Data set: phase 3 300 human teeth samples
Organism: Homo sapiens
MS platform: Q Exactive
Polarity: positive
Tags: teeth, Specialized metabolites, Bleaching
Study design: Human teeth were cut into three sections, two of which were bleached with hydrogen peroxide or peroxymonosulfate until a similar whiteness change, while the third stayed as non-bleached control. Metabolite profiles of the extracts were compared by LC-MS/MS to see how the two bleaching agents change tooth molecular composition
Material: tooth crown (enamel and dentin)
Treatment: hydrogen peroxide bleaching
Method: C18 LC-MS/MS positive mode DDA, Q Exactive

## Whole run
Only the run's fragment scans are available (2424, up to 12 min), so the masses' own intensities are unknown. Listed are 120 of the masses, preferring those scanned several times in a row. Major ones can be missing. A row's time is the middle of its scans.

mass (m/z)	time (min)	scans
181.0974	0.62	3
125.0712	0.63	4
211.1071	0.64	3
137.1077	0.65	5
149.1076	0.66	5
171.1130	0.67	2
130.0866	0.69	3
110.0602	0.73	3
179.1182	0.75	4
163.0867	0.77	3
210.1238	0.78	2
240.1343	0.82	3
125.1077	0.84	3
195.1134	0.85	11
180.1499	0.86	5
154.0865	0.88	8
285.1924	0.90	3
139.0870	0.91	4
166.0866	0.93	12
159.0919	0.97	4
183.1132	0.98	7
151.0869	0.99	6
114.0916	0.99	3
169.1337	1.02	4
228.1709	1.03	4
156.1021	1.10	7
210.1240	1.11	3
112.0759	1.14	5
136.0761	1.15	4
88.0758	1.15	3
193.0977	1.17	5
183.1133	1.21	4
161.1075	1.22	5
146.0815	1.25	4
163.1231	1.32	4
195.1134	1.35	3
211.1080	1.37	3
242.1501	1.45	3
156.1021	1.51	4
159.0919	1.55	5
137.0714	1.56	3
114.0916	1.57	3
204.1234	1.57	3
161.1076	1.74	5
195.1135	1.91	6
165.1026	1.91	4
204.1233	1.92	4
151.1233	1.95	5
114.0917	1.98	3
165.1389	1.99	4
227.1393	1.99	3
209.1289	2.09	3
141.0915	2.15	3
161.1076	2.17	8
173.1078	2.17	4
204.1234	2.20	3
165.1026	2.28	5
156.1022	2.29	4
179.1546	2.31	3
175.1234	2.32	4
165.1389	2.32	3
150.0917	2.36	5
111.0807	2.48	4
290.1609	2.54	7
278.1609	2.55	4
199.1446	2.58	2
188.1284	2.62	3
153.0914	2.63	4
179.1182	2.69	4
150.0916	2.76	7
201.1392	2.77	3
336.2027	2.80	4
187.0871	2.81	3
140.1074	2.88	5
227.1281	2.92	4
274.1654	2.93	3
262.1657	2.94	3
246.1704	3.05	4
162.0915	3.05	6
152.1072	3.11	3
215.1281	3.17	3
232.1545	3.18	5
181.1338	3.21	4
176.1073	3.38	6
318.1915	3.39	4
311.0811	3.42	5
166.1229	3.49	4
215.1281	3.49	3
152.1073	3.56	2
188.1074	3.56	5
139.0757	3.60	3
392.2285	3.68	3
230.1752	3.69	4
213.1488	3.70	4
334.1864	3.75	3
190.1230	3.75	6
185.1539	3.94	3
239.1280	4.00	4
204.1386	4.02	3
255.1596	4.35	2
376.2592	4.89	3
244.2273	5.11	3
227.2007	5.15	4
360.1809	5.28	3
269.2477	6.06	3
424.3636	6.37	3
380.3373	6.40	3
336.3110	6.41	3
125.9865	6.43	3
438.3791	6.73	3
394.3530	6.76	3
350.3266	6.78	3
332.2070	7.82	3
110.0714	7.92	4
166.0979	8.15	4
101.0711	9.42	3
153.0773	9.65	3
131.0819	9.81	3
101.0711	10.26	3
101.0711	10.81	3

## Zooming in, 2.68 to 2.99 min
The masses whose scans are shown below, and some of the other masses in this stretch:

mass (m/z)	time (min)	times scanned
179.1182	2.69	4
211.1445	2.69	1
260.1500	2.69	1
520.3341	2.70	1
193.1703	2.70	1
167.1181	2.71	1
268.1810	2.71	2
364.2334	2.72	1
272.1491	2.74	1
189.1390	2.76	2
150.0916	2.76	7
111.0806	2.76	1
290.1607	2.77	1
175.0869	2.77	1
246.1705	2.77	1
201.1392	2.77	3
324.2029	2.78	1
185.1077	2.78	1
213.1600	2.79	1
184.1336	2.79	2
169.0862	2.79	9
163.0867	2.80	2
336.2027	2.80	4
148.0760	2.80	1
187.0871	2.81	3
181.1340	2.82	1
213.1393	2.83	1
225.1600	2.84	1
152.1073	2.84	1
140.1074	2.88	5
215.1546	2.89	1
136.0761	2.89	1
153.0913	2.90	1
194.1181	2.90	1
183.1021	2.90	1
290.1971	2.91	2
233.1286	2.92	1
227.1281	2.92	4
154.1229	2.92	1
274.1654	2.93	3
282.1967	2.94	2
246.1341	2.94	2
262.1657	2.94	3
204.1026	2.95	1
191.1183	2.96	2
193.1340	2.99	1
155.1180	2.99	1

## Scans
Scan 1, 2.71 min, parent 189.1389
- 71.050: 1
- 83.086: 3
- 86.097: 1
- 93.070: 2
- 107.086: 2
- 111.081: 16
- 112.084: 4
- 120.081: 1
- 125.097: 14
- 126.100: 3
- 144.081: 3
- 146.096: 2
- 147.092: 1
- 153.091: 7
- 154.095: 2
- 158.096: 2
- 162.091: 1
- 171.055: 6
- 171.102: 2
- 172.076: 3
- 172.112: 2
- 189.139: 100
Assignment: Ion formula probably C12H17N2+. This scan alone may not settle the call.

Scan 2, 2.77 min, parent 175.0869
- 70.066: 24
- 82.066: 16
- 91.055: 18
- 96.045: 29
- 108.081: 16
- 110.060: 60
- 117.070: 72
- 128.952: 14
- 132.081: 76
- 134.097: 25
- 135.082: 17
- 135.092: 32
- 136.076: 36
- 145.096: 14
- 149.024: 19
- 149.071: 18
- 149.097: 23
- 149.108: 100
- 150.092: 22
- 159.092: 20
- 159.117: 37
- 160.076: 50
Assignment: Ion formula probably C10H11N2O+. (p = 0.52).
Peak assignments: 70.066: C4H8N+ (loss of C6H3NO); 82.066: C5H8N+ (loss of C5H3NO); 91.055: C7H7+ (loss of C3H4N2O); 96.045: C5H6NO+ (loss of C5H5N); 108.081: C7H10N+ (loss of C3HNO); 110.060: C6H8NO+ (loss of C4H3N); 117.070: C9H9+ (loss of CH2N2O); 132.081: C9H10N+ (loss of HNCO); 136.076: C8H10NO+ (loss of C2HN); 149.071: C8H9N2O+ (loss of C2H2)

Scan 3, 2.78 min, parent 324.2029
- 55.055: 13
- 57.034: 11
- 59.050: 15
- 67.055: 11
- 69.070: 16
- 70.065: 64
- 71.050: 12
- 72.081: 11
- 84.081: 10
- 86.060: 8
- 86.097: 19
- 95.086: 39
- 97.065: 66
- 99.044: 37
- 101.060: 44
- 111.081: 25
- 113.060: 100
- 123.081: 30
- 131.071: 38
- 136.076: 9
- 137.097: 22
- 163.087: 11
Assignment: The ion is C14H30NO7+. (p = 0.98).
Peak assignments: 55.055: C4H7+; 57.034: C3H5O+; 59.050: C3H7O+; 67.055: C5H7+; 69.070: C5H9+; 71.050: C4H7O+; 95.086: C7H11+; 97.065: C6H9O+; 99.044: C5H7O2+; 101.060: C5H9O2+; 111.081: C7H11O+; 113.060: C6H9O2+; 123.081: C8H11O+; 131.071: C6H11O3+ (loss of C8H19NO4); 137.097: C9H13O+

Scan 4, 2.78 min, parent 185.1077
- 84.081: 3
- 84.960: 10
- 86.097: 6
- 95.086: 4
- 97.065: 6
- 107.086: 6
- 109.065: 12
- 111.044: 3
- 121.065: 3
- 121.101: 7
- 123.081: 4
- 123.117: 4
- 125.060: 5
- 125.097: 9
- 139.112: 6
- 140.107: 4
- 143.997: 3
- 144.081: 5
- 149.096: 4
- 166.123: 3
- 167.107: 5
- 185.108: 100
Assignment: Fragments with one fitting formula: 144.081 C10H10N+, 123.117 C9H15+, 121.101 C9H13+, 107.086 C8H11+, 95.086 C7H11+.

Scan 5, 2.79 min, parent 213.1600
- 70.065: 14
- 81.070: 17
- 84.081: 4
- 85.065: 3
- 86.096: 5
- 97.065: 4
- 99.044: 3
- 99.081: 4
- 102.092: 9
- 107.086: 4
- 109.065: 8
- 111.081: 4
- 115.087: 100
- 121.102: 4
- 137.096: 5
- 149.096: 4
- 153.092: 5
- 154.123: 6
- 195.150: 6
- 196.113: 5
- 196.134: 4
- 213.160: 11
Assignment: The ion is C11H21N2O2+. (p = 1.00).
Peak assignments: 70.065: C4H8N+ (loss of C7H13NO2); 81.070: C6H9+ (loss of C5H12N2O2); 84.081: C5H10N+ (loss of C6H11NO2); 86.096: C5H12N+ (loss of C6H9NO2); 97.065: C6H9O+ (loss of C5H12N2O); 102.092: C5H12NO+ (loss of C6H9NO); 109.065: C7H9O+ (loss of C4H12N2O); 115.087: C5H11N2O+ (loss of C6H10O); 121.102: C9H13+ (loss of C2H8N2O2); 137.096: C9H13O+ (loss of C2H8N2O); 149.096: C10H13O+; 153.092: C9H13O2+ (loss of C2H8N2); 154.123: C9H16NO+ (loss of C2H5NO); 195.150: C11H19N2O+ (loss of H2O); 213.160: precursor

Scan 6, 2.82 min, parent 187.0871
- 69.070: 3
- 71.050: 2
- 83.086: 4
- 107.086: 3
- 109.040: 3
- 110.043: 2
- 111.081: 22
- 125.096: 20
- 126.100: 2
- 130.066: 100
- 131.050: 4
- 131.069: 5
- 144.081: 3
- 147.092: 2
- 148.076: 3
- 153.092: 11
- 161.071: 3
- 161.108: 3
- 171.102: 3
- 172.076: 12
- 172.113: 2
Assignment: Ion C11H11N2O+, likely [M+H]+ of C11H10N2O; structure open. This scan alone may not settle the call. (p = 0.71).
Peak assignments: 130.066: C9H8N+ (loss of C2H3NO); 131.050: C9H7O+ (loss of C2H4N2)

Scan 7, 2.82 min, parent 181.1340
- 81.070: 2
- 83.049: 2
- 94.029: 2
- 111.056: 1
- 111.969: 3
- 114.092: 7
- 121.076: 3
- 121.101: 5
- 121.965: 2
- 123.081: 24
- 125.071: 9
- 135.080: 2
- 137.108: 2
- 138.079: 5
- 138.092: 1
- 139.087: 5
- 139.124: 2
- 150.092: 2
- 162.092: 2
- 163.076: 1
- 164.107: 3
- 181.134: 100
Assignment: The ion is C10H17N2O+. (p = 0.99).
Peak assignments: 81.070: C6H9+ (loss of C4H8N2O); 83.049: C5H7O+ (loss of C5H10N2); 94.029: C5H4NO+ (loss of C5H13N); 111.056: C5H7N2O+ (loss of C5H10); 114.092: C6H12NO+ (loss of C4H5N); 121.076: C7H9N2+ (loss of C3H8O); 121.101: C9H13+ (loss of CH4N2O); 123.081: C8H11O+ (loss of C2H6N2); 125.071: C6H9N2O+ (loss of C4H8); 135.080: C9H11O+ (loss of CH6N2); 137.108: C8H13N2+ (loss of C2H4O); 138.079: C7H10N2O+•; 138.092: C8H12NO+ (loss of C2H5N); 139.087: C7H11N2O+ (loss of C3H6); 139.124: C8H15N2+ (loss of C2H2O); 150.092: C9H12NO+ (loss of CH5N); 164.107: C10H14NO+ (loss of NH3); 181.134: precursor

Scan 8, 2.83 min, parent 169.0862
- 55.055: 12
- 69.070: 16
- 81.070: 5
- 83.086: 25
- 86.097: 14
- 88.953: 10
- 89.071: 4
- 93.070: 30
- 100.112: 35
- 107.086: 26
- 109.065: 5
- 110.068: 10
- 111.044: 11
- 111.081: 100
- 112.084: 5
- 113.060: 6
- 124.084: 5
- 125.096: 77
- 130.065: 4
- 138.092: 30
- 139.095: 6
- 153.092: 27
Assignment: Mass differences fit CO2 to 125.096, C3H2O3 to 83.086. Fragments with one fitting formula: 153.092 C9H13O2+, 125.096 C8H13O+, 113.060 C6H9O2+, 111.081 C7H11O+, 111.044 C6H7O2+, 109.065 C7H9O+, 107.086 C8H11+, 93.070 C7H9+, 83.086 C6H11+, 81.070 C6H9+, 69.070 C5H9+, 55.055 C4H7+.

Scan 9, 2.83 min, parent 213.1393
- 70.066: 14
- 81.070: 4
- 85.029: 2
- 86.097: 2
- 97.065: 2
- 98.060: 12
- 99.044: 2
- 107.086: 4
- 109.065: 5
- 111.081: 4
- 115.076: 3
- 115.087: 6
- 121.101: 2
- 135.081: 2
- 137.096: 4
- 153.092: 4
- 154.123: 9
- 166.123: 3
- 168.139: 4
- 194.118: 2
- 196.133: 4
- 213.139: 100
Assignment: Ion formula probably C14H17N2+. This scan alone may not settle the call.

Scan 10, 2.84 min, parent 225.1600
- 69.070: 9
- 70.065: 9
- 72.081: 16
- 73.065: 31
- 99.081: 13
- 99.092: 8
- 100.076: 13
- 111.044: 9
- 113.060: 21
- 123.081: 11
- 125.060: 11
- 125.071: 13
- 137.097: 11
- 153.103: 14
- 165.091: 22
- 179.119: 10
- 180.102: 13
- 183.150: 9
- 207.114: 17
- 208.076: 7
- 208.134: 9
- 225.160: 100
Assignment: Ion formula probably C12H21N2O2+. (p = 0.88).
Peak assignments: 69.070: C5H9+ (loss of C7H12N2O2); 70.065: C4H8N+ (loss of C8H13NO2); 72.081: C4H10N+ (loss of C8H11NO2); 73.065: C4H9O+ (loss of C8H12N2O); 99.081: C6H11O+ (loss of C6H10N2O); 99.092: C5H11N2+ (loss of C7H10O2); 100.076: C5H10NO+ (loss of C7H11NO); 111.044: C6H7O2+ (loss of C6H14N2); 113.060: C6H9O2+ (loss of C6H12N2); 123.081: C8H11O+ (loss of C4H10N2O); 125.060: C7H9O2+ (loss of C5H12N2); 125.071: C6H9N2O+ (loss of C6H12O); 137.097: C9H13O+ (loss of C3H8N2O); 153.103: C8H13N2O+ (loss of C4H8O); 165.091: C10H13O2+ (loss of C2H8N2); 179.119: C10H15N2O+ (loss of C2H6O); 180.102: C10H14NO2+ (loss of C2H7N); 183.150: C10H19N2O+ (loss of C2H2O); 208.134: C12H18NO2+ (loss of NH3); 225.160: precursor

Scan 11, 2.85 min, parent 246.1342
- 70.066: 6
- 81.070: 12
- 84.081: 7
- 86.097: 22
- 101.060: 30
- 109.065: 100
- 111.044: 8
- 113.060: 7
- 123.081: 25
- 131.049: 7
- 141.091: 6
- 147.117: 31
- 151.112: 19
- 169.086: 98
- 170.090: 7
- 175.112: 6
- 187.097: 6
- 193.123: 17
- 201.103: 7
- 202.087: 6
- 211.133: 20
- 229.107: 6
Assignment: The ion is C11H20NO5+. (p = 0.99).
Peak assignments: 81.070: C6H9+ (loss of C5H11NO5); 101.060: C5H9O2+ (loss of C6H11NO3); 109.065: C7H9O+ (loss of C4H11NO4); 111.044: C6H7O2+ (loss of C5H13NO3); 113.060: C6H9O2+ (loss of C5H11NO3); 123.081: C8H11O+ (loss of C3H9NO4); 131.049: C9H7O+; 141.091: C8H13O2+ (loss of C3H7NO3); 151.112: C10H15O+ (loss of CH5NO4); 169.086: C9H13O3+ (loss of C2H7NO2); 187.097: C9H15O4+ (loss of C2H5NO); 229.107: C11H17O5+ (loss of NH3)

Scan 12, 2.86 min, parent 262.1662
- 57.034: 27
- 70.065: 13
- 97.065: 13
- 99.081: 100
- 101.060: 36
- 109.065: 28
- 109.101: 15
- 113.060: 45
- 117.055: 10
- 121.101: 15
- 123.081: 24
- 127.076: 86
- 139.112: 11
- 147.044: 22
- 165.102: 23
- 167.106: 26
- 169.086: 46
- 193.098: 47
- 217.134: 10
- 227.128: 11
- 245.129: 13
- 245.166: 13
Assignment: Ion formula probably C12H24NO5+. This scan alone may not settle the call. (p = 0.53).
Peak assignments: 57.034: C3H5O+; 97.065: C6H9O+ (loss of C6H15NO4); 99.081: C6H11O+ (loss of C6H13NO4); 101.060: C5H9O2+ (loss of C7H15NO3); 109.065: C7H9O+; 109.101: C8H13+ (loss of C4H11NO5); 113.060: C6H9O2+ (loss of C6H15NO3); 117.055: C5H9O3+ (loss of C7H15NO2); 121.101: C9H13+; 123.081: C8H11O+; 127.076: C7H11O2+ (loss of C5H13NO3); 139.112: C9H15O+ (loss of C3H9NO4); 167.106: C10H15O2+; 169.086: C9H13O3+; 227.128: C12H19O4+ (loss of H2O + NH3)

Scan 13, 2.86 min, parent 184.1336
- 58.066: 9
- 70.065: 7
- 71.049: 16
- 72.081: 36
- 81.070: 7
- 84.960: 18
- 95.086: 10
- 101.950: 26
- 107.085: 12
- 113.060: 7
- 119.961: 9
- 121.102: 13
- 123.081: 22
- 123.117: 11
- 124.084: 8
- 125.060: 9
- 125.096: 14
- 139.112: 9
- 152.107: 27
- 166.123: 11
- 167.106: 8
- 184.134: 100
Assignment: The ion is C10H18NO2+. (p = 1.00).
Peak assignments: 58.066: C3H8N+ (loss of C7H10O2); 70.065: C4H8N+ (loss of C6H10O2); 71.049: C4H7O+ (loss of C6H11NO); 72.081: C4H10N+ (loss of C6H8O2); 81.070: C6H9+ (loss of C4H9NO2); 95.086: C7H11+ (loss of C3H7NO2); 107.085: C8H11+ (loss of C2H7NO2); 113.060: C6H9O2+ (loss of C4H9N); 121.102: C9H13+ (loss of CH5NO2); 123.081: C8H11O+ (loss of C2H7NO); 123.117: C9H15+ (loss of CH3NO2); 125.060: C7H9O2+ (loss of C3H9N); 125.096: C8H13O+ (loss of C2H5NO); 139.112: C9H15O+ (loss of CH3NO); 152.107: C9H14NO+ (loss of CH4O); 166.123: C10H16NO+ (loss of H2O); 167.106: C10H15O2+ (loss of NH3); 184.134: precursor

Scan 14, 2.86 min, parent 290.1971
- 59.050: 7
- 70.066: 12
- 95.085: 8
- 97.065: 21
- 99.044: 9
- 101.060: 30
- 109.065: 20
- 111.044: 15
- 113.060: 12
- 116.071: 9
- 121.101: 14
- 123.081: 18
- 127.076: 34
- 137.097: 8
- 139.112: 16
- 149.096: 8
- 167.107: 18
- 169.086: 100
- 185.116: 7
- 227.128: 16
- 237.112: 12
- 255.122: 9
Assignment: Ion C14H28NO5+, likely [M+NH4]+ of C14H24O5; structure open. (p = 0.88).
Peak assignments: 59.050: C3H7O+; 95.085: C7H11+ (loss of C7H17NO5); 97.065: C6H9O+ (loss of C8H19NO4); 99.044: C5H7O2+ (loss of C9H21NO3); 101.060: C5H9O2+ (loss of C9H19NO3); 109.065: C7H9O+; 111.044: C6H7O2+; 113.060: C6H9O2+ (loss of C8H19NO3); 121.101: C9H13+; 123.081: C8H11O+; 127.076: C7H11O2+ (loss of C7H17NO3); 137.097: C9H13O+; 139.112: C9H15O+ (loss of C5H13NO4); 149.096: C10H13O+; 227.128: C12H19O4+

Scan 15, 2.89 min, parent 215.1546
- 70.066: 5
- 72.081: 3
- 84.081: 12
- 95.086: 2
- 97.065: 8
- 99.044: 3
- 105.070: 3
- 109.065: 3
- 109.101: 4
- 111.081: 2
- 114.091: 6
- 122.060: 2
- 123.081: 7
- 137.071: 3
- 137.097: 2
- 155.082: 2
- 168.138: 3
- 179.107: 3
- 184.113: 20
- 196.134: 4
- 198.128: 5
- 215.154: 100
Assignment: Ion formula probably C14H19N2+. This scan alone may not settle the call. (p = 0.88).
Peak assignments: 70.066: C4H8N+ (loss of C10H11N); 72.081: C4H10N+ (loss of C10H9N); 84.081: C5H10N+ (loss of C9H9N); 95.086: C7H11+ (loss of C7H8N2); 105.070: C8H9+ (loss of C6H10N2); 109.101: C8H13+ (loss of C6H6N2); 184.113: C13H14N+ (loss of CH5N); 198.128: C14H16N+ (loss of NH3); 215.154: precursor

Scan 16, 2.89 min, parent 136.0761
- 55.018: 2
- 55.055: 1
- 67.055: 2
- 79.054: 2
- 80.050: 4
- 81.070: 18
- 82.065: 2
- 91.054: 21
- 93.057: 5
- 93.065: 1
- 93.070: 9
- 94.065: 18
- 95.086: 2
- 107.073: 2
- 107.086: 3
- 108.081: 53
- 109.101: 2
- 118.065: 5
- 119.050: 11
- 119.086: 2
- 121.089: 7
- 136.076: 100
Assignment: The ion is C8H10NO+. (p = 1.00).
Peak assignments: 55.018: C3H3O+ (loss of C5H7N); 79.054: C6H7+ (loss of C2H3NO); 80.050: C5H6N+ (loss of C3H4O); 81.070: C6H9+ (loss of C2HNO); 91.054: C7H7+ (loss of CH3NO); 93.070: C7H9+ (loss of HNCO); 94.065: C6H8N+ (loss of C2H2O); 108.081: C7H10N+ (loss of CO); 118.065: C8H8N+ (loss of H2O); 119.050: C8H7O+ (loss of NH3); 136.076: precursor

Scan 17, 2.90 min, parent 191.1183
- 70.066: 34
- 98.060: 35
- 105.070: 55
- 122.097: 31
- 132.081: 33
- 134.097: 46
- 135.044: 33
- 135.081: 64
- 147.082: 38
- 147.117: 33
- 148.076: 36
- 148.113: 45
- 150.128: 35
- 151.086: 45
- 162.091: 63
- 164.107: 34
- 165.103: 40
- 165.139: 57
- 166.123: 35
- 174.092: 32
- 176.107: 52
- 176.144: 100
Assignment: Ion formula probably C11H15N2O+. (p = 0.88).
Peak assignments: 70.066: C4H8N+ (loss of C7H7NO); 98.060: C5H8NO+ (loss of C6H7N); 105.070: C8H9+ (loss of C3H6N2O); 122.097: C8H12N+ (loss of C3H3NO); 132.081: C9H10N+ (loss of C2H5NO); 134.097: C9H12N+ (loss of C2H3NO); 135.081: C9H11O+ (loss of C2H4N2); 147.082: C10H11O+ (loss of CH4N2); 148.076: C9H10NO+ (loss of C2H5N); 148.113: C10H14N+ (loss of HNCO); 151.086: C8H11N2O+ (loss of C3H4); 162.091: C10H12NO+ (loss of CH3N); 164.107: C10H14NO+ (loss of HCN); 165.103: C9H13N2O+ (loss of C2H2); 174.092: C11H12NO+ (loss of NH3)

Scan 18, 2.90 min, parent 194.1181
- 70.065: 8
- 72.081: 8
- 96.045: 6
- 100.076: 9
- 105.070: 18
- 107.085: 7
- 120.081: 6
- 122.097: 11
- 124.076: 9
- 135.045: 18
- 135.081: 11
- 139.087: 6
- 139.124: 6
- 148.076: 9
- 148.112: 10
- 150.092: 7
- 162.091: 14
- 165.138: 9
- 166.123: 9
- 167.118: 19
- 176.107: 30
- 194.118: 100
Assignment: The ion is C11H16NO2+. (p = 0.97).
Peak assignments: 70.065: C4H8N+ (loss of C7H8O2); 72.081: C4H10N+ (loss of C7H6O2); 96.045: C5H6NO+ (loss of C6H10O); 100.076: C5H10NO+ (loss of C6H6O); 105.070: C8H9+ (loss of C3H7NO2); 107.085: C8H11+ (loss of C3H5NO2); 120.081: C8H10N+ (loss of C3H6O2); 122.097: C8H12N+ (loss of C3H4O2); 124.076: C7H10NO+ (loss of C4H6O); 135.045: C8H7O2+ (loss of C3H9N); 135.081: C9H11O+ (loss of C2H5NO); 148.076: C9H10NO+ (loss of C2H6O); 148.112: C10H14N+ (loss of CH2O2); 150.092: C9H12NO+ (loss of C2H4O); 162.091: C10H12NO+ (loss of CH4O); 166.123: C10H16NO+ (loss of CO); 176.107: C11H14NO+ (loss of H2O); 194.118: precursor

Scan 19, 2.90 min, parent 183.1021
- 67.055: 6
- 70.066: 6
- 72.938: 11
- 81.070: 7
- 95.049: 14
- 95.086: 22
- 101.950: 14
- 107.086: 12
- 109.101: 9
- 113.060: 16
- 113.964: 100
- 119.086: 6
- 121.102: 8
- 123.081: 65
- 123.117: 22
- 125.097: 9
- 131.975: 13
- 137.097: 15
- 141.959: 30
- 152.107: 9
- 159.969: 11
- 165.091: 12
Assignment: Ion C10H15O3+, likely [M+H]+ of C10H14O3; structure open. (p = 0.81).
Peak assignments: 67.055: C5H7+ (loss of C5H8O3); 81.070: C6H9+ (loss of C4H6O3); 95.049: C6H7O+ (loss of C4H8O2); 95.086: C7H11+ (loss of C3H4O3); 107.086: C8H11+ (loss of C2H4O3); 109.101: C8H13+ (loss of C2H2O3); 113.060: C6H9O2+ (loss of C4H6O); 119.086: C9H11+ (loss of CH2O2 + H2O); 121.102: C9H13+ (loss of CH2O3); 123.081: C8H11O+ (loss of C2H4O2); 125.097: C8H13O+ (loss of C2H2O2); 137.097: C9H13O+ (loss of CH2O2); 165.091: C10H13O2+ (loss of H2O)

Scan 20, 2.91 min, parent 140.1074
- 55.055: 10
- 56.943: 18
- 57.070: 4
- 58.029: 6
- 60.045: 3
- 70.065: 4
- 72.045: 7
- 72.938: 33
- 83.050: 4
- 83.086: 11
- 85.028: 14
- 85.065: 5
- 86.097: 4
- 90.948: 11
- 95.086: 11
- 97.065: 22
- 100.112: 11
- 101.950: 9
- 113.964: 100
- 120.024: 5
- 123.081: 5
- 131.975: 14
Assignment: Ion formula probably C8H14NO+. Much of the strong signal is not assigned to this ion.

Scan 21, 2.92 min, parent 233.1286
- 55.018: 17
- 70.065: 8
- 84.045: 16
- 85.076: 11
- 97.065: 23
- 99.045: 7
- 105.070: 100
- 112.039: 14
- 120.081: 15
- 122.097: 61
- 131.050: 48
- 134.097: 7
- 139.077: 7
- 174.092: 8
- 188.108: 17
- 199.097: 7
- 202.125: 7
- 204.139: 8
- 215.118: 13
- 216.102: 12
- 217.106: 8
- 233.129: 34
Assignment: Ion C13H17N2O2+, likely [M+H]+ of C13H16N2O2; structure open. (p = 0.84).
Peak assignments: 55.018: C3H3O+ (loss of C10H14N2O); 70.065: C4H8N+ (loss of C9H9NO2); 84.045: C4H6NO+ (loss of C9H11NO); 85.076: C4H9N2+ (loss of C9H8O2); 97.065: C6H9O+ (loss of C7H8N2O); 99.045: C5H7O2+ (loss of C8H10N2); 105.070: C8H9+ (loss of C5H8N2O2); 112.039: C5H6NO2+ (loss of C8H11N); 120.081: C8H10N+ (loss of C5H7NO2); 122.097: C8H12N+ (loss of C5H5NO2); 131.050: C9H7O+ (loss of C4H10N2O); 134.097: C9H12N+ (loss of C4H5NO2); 139.077: C8H11O2+ (loss of C5H6N2); 174.092: C11H12NO+ (loss of C2H5NO); 188.108: C12H14NO+ (loss of CH3NO); 215.118: C13H15N2O+ (loss of H2O); 216.102: C13H14NO2+ (loss of NH3); 233.129: precursor

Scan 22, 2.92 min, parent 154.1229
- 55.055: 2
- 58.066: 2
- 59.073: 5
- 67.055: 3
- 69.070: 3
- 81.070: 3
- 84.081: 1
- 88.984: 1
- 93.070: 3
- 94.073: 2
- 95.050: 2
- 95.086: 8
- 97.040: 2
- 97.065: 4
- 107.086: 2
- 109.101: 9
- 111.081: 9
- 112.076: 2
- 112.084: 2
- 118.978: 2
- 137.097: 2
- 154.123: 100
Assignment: The ion is C9H16NO+. (p = 1.00).
Peak assignments: 55.055: C4H7+ (loss of C5H9NO); 58.066: C3H8N+ (loss of C6H8O); 67.055: C5H7+ (loss of C4H9NO); 69.070: C5H9+ (loss of C4H7NO); 81.070: C6H9+ (loss of C3H7NO); 84.081: C5H10N+ (loss of C4H6O); 93.070: C7H9+ (loss of C2H7NO); 95.050: C6H7O+ (loss of C3H9N); 95.086: C7H11+ (loss of C2H5NO); 97.065: C6H9O+ (loss of C3H7N); 107.086: C8H11+ (loss of CH5NO); 109.101: C8H13+ (loss of CH3NO); 111.081: C7H11O+ (loss of C2H5N); 112.076: C6H10NO+ (loss of C3H6); 137.097: C9H13O+ (loss of NH3); 154.123: precursor

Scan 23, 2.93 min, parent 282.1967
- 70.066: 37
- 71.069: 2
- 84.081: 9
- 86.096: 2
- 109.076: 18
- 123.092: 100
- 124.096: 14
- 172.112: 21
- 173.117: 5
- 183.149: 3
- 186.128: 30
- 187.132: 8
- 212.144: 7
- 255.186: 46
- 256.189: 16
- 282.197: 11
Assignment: The ion is C18H24N3+. (p = 0.96).
Peak assignments: 70.066: C4H8N+; 84.081: C5H10N+ (loss of C13H14N2); 109.076: C6H9N2+ (loss of C12H15N); 123.092: C7H11N2+ (loss of C11H13N); 172.112: C12H14N+ (loss of C6H10N2); 186.128: C13H16N+ (loss of C5H8N2); 212.144: C15H18N+ (loss of C3H6N2); 255.186: C17H23N2+ (loss of HCN); 282.197: precursor

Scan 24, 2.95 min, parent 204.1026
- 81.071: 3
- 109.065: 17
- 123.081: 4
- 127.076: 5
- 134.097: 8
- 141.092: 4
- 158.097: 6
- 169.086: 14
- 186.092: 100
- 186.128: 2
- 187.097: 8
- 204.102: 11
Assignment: Ion C12H14NO2+, likely [M+H]+ of C12H13NO2; structure open. (p = 0.76).
Peak assignments: 109.065: C7H9O+ (loss of C5H5NO); 123.081: C8H11O+ (loss of C4H3NO); 127.076: C7H11O2+ (loss of C5H3N); 134.097: C9H12N+ (loss of C3H2O2); 158.097: C11H12N+ (loss of CH2O2); 186.092: C12H12NO+ (loss of H2O); 204.102: precursor
Structure candidates for C12H13NO2 [M+H]+, most likely first: 3-[(phenylamino)methylidene]pentane-2,4-dione, CC(=O)C(=CNc1ccccc1)C(C)=O: 0.25; none of these: 0.75

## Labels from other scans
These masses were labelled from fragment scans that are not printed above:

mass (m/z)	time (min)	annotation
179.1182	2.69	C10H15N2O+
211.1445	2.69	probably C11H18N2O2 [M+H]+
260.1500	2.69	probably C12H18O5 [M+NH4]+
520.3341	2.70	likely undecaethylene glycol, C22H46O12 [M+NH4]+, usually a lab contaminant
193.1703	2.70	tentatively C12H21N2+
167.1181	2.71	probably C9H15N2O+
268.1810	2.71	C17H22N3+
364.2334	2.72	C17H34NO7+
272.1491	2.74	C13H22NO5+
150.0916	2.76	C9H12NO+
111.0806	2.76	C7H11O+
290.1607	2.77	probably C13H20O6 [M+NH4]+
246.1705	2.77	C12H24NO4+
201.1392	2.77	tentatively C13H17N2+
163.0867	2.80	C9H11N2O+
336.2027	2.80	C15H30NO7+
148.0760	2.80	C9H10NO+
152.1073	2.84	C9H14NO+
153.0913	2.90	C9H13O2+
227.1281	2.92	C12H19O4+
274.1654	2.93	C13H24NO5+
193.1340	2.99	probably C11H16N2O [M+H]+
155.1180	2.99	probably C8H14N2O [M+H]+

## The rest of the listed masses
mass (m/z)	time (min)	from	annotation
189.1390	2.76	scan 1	tentatively C12H17N2+
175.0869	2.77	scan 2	tentatively C10H11N2O+
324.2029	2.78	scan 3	C14H30NO7+
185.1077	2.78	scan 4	unassigned
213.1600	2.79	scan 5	C11H21N2O2+
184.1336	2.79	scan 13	C10H18NO2+
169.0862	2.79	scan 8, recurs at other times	unassigned (perhaps background, or a peak's tail)
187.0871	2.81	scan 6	probably C11H10N2O [M+H]+
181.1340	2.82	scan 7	C10H17N2O+
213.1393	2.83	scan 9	tentatively C14H17N2+
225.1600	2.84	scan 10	tentatively C12H21N2O2+
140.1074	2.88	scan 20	tentatively C8H14NO+ (the spectrum may be mixed)
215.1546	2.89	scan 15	tentatively C14H19N2+
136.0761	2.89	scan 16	C8H10NO+
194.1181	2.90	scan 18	C11H16NO2+
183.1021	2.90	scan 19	probably C10H14O3 [M+H]+
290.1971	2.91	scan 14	probably C14H24O5 [M+NH4]+
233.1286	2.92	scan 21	probably C13H16N2O2 [M+H]+
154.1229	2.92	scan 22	C9H16NO+
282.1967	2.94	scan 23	C18H24N3+
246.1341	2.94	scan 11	C11H20NO5+
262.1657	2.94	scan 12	tentatively C12H24NO5+
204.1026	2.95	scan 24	probably C12H13NO2 [M+H]+
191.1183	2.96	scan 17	tentatively C11H15N2O+